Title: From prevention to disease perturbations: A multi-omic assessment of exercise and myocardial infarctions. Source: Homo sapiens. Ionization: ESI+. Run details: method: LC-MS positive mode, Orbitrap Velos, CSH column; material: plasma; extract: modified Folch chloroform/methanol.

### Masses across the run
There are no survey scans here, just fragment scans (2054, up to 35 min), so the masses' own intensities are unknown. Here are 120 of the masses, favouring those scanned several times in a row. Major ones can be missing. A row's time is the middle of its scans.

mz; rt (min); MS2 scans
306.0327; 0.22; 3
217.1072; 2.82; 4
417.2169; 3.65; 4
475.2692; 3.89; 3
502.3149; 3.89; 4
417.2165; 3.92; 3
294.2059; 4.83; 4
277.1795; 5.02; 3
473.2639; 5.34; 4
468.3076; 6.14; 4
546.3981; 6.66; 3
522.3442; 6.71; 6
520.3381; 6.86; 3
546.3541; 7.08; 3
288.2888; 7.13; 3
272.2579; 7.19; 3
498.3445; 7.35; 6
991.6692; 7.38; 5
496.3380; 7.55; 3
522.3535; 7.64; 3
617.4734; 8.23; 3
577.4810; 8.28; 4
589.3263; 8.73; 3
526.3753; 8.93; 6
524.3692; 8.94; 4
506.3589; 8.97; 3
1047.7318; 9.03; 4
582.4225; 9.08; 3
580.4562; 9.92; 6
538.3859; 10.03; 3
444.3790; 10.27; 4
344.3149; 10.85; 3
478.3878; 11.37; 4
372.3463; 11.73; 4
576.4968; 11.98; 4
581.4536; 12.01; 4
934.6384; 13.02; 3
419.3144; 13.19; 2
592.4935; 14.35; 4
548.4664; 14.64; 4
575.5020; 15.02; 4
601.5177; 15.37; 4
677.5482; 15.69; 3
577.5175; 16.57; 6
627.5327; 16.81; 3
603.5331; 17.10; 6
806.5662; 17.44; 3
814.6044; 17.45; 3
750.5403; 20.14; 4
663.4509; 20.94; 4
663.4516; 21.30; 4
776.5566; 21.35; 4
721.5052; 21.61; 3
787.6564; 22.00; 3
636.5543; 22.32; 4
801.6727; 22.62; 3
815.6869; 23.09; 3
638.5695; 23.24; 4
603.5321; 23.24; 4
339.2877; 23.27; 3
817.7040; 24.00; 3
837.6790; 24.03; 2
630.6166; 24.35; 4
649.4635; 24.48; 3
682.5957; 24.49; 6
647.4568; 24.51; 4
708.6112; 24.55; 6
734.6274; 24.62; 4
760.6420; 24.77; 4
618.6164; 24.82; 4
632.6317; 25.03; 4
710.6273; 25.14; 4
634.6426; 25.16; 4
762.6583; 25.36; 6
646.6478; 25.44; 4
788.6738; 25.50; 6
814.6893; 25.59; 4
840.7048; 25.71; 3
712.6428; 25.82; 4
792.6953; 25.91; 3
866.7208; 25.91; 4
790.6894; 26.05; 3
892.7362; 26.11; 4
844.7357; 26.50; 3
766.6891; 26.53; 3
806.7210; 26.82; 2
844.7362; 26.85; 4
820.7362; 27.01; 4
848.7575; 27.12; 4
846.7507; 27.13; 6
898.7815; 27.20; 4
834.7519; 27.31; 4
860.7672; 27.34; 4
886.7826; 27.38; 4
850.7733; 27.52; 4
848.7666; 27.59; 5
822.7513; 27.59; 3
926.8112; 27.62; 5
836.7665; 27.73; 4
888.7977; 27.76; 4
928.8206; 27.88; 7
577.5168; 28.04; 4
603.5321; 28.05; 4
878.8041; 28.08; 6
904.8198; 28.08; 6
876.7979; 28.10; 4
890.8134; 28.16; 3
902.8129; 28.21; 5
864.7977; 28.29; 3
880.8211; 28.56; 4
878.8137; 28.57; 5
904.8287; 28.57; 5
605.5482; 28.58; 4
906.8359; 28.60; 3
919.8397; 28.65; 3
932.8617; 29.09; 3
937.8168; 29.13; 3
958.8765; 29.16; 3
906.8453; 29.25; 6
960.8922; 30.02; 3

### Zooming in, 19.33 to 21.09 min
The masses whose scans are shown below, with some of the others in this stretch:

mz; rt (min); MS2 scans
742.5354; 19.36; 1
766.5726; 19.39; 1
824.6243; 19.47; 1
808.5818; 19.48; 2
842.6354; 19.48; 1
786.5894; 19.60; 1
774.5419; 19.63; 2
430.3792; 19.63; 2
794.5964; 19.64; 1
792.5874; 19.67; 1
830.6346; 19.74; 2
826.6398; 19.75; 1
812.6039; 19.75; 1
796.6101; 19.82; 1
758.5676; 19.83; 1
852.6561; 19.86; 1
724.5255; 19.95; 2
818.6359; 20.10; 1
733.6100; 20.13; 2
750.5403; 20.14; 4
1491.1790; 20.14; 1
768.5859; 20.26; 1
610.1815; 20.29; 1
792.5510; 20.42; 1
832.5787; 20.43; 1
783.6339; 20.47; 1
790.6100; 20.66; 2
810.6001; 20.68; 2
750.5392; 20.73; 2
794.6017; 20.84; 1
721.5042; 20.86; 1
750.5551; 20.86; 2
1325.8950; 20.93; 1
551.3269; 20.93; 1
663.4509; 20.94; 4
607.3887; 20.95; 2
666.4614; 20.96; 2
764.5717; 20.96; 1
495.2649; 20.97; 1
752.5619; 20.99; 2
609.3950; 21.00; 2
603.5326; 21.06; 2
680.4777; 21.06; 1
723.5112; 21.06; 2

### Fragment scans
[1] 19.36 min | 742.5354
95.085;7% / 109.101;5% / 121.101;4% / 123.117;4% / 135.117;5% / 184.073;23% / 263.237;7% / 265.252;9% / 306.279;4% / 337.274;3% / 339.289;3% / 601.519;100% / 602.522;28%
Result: The ion is C41H77NO8P+. Estimated probability 0.99. Class: Glycerophospholipids.
Peaks:
  601.519 C39H69O4+
  306.279 C20H36NO+
  265.252 C18H33O+
  263.237 C18H31O+
  184.073 C5H15NO4P+
  135.117 C10H15+
  121.101 C9H13+
  109.101 C8H13+
  95.085 C7H11+

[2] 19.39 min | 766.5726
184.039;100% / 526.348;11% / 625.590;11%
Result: Best ion formula, uncertain: C44H81NO7P+. Estimated probability 0.88. Class: Glycerophospholipids.
Peaks:
  625.590 C43H77O2+
  184.039 C11H6NO2+

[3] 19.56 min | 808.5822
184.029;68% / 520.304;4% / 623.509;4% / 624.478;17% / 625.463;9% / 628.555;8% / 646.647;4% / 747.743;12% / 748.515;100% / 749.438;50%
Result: Best ion formula, uncertain: C46H83NO8P+. Much of the strong signal is not assigned to this ion.

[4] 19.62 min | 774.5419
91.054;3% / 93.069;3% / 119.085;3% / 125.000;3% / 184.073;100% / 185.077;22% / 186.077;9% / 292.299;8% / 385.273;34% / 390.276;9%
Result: The ion is C45H77NO7P+. Estimated probability 0.99. Class: Glycerophospholipids.
Peaks:
  390.276 C20H41NO4P+
  385.273 C25H37O3+
  292.299 C20H38N+
  184.073 C5H15NO4P+

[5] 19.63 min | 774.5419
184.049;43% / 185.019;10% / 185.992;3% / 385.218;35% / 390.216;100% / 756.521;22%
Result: The ion is C45H77NO7P+. Estimated probability 0.97. Class: Glycerophospholipids. This scan alone may not settle the call.

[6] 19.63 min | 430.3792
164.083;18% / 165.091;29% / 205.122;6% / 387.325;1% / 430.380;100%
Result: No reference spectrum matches. Ranked ion formulas (unconfirmed): C25H53NO2P+, score 0.17.

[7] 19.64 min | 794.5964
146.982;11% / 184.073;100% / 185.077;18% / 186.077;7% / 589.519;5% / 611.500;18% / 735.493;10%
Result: Tentatively the lipid PC O-38:6 (C46H82NO7P, [M+H]+). What was isolated is the M+2 isotope of that ion. Estimated probability 0.63.

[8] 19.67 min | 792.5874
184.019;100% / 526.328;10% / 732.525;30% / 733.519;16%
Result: Ion C46H83NO7P+, likely [M+H]+ of C46H82NO7P; structure open. Much of the strong signal is not assigned to this ion.

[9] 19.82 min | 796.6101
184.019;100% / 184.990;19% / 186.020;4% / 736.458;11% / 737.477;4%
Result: Best ion formula, uncertain: C46H85NO7P+. What was isolated is the M+2 isotope of that ion.

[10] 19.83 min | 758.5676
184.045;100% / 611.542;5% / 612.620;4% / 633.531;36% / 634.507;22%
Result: Best ion formula, uncertain: C42H81NO8P+.

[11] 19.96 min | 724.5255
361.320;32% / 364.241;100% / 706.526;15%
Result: Best ion formula, uncertain: C41H75NO7P+. This scan alone may not settle the call.

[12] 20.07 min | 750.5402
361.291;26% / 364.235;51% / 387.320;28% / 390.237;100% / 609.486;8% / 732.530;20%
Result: The ion is C43H77NO7P+. This scan alone may not settle the call.

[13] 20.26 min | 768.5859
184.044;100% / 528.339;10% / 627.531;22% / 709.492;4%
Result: Best ion formula, uncertain: C44H83NO7P+. This scan alone may not settle the call. Estimated probability 0.77.

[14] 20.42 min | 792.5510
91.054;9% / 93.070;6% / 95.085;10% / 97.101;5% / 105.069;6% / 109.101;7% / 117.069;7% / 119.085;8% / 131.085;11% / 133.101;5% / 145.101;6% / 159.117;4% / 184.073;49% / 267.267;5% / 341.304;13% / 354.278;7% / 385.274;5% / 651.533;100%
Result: The ion is C45H79NO8P+. Estimated probability 1.00. Class: Glycerophospholipids.
Peaks:
  651.533 C43H71O4+
  385.274 C25H37O3+
  354.278 C24H36NO+
  341.304 C21H41O3+
  267.267 C18H35O+
  184.073 C5H15NO4P+
  159.117 C12H15+
  145.101 C11H13+
  133.101 C10H13+
  131.085 C10H11+
  119.085 C9H11+
  117.069 C9H9+
  109.101 C8H13+
  105.069 C8H9+
  97.101 C7H13+
  95.085 C7H11+
  93.070 C7H9+
  91.054 C7H7+

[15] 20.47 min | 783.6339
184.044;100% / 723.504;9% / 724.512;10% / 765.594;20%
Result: Ion C45H88N2O6P+, likely [M+H]+ of C45H87N2O6P; structure open. This scan alone may not settle the call. Estimated probability 0.86.

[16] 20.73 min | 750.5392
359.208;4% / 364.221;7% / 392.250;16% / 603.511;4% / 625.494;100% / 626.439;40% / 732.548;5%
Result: Best ion formula, uncertain: C43H77NO7P+.
Peaks:
  625.494 C37H70O5P+

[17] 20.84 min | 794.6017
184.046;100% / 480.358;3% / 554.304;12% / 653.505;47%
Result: The ion is C46H85NO7P+. This scan alone may not settle the call.

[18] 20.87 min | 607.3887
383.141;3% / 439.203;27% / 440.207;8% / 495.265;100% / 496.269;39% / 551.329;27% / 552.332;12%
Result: Ion C38H56O4P+, likely [M+H]+ of C38H55O4P; structure open. Estimated probability 0.85. Class: Organic phosphoric acids and derivatives.
Peaks:
  551.329 C34H48O4P+ loss of C4H8
  495.265 C30H40O4P+
  439.203 C26H32O4P+
Possible structures for C38H55O4P [M+H]+ (probability):
  CC(C)(C)c1ccc(OP(=O)(Oc2ccc(C(C)(C)C)cc2C(C)(C)C)Oc2ccc(C(C)(C)C)cc2C(C)(C)C)cc1 (in silico), p=20%
  something else, p=80%

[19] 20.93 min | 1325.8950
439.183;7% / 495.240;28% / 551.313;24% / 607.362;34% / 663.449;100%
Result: Best ion formula, uncertain: C84H127O8P2+. This ion alone may not settle the call. Much of the strong signal is not assigned to this ion.

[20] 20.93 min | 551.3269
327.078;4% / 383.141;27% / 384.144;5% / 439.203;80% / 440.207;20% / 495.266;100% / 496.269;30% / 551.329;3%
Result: Ion C34H48O4P+, likely [M+H]+ of C34H47O4P; structure open. Estimated probability 0.73.
Peaks:
  551.329 precursor
  495.266 C30H40O4P+ loss of C4H8
  439.203 C26H32O4P+
  383.141 C22H24O4P+
Possible structures for C34H47O4P [M+H]+ (probability):
  bis(2,4-ditert-butylphenyl) phenyl phosphate, CC(C)(C)c1ccc(OP(=O)(Oc2ccccc2)Oc2ccc(C(C)(C)C)cc2C(C)(C)C)c(C(C)(C)C)c1, p=28%
  CC(C)(C)c1ccc(OP(=O)(Oc2ccc(C(C)(C)C)cc2)Oc2ccc(C(C)(C)C)cc2C(C)(C)C)cc1 (in silico), p=3%
  something else, p=69%

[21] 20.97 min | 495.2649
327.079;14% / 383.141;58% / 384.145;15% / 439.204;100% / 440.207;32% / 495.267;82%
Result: The ion is C30H40O4P+. Estimated probability 1.00. Class: Organic phosphoric acids and derivatives.
Peaks:
  495.267 precursor
  439.204 C26H32O4P+ loss of C4H8
  383.141 C22H24O4P+
  327.079 C18H16O4P+

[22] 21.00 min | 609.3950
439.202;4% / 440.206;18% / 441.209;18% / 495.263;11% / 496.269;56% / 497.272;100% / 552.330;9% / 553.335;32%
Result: Best ion formula, uncertain: C38H56O4P+. What was isolated is the M+2 isotope of that ion.

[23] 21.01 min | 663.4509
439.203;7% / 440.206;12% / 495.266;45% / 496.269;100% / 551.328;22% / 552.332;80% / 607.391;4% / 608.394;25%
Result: Likely Tris(2,4-di-tert-butylphenyl)phosphate, CC(C)(C)c1ccc(OP(=O)(Oc2ccc(C(C)(C)C)cc2C(C)(C)C)Oc2ccc(C(C)(C)C)cc2C(C)(C)C)c(C(C)(C)C)c1 (C42H63O4P, [M+H]+).

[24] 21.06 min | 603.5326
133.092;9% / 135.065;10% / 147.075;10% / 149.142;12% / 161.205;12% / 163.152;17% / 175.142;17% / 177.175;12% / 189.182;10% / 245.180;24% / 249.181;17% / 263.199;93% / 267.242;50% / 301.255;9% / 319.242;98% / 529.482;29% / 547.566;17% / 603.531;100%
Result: Best ion formula, uncertain: C39H71O4+. This scan alone may not settle the call.

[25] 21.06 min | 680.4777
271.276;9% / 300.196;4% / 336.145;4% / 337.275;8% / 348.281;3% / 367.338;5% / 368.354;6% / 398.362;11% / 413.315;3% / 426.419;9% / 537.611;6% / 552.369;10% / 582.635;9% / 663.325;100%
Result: Best ion formula, uncertain: C42H67NO4P+. This ion alone may not settle the call. Much of the strong signal is not assigned to this ion.

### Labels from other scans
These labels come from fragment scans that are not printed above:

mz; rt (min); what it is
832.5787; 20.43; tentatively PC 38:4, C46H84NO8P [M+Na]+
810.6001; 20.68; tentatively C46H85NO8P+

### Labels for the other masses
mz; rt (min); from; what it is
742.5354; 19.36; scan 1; C41H77NO8P+
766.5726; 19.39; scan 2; tentatively C44H81NO7P+
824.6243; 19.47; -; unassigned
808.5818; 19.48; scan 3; tentatively C46H83NO8P+ (the spectrum may be mixed)
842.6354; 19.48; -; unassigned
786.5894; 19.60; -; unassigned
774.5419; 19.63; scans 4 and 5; C45H77NO7P+
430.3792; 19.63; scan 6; unassigned
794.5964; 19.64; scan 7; perhaps an isotope peak of C46H83NO7P+
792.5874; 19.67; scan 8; probably C46H82NO7P [M+H]+ (the spectrum may be mixed)
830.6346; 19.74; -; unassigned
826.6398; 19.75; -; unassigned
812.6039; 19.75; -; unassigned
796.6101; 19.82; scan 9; perhaps an isotope peak of C46H85NO7P+
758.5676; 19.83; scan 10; tentatively C42H81NO8P+
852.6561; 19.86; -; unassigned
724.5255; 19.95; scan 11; tentatively C41H75NO7P+
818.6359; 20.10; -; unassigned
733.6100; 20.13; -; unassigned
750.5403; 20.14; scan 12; probably C43H77NO7P+
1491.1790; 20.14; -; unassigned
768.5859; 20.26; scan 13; tentatively C44H83NO7P+
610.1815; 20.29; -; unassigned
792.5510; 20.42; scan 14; C45H79NO8P+
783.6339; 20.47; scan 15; probably C45H87N2O6P [M+H]+
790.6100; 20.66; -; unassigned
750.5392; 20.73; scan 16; tentatively C43H77NO7P+
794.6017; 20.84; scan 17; probably C46H85NO7P+
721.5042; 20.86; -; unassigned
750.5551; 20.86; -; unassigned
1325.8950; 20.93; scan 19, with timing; probably [2M+H]+ of the molecule that gives 663.4509 (likely Tris(2,4-di-tert-butylphenyl)phosphate), usually a lab contaminant
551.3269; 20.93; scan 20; probably C34H47O4P [M+H]+
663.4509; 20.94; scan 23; likely Tris(2,4-di-tert-butylphenyl)phosphate, C42H63O4P [M+H]+, usually a lab contaminant
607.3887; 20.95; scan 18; probably C38H55O4P [M+H]+
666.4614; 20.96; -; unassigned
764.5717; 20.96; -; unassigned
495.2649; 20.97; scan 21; C30H40O4P+
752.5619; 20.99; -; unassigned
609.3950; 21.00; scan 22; perhaps an isotope peak of C38H56O4P+
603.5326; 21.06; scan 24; tentatively C39H71O4+
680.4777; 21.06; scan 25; tentatively C42H67NO4P+ (the spectrum may be mixed)
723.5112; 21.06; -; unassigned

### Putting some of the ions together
- At 20.94 min, 2 masses probably come from one molecule, likely Tris(2,4-di-tert-butylphenyl)phosphate (C42H63O4P), usually a lab contaminant: 663.4509 [M+H]+ and 1325.8950 [2M+H]+.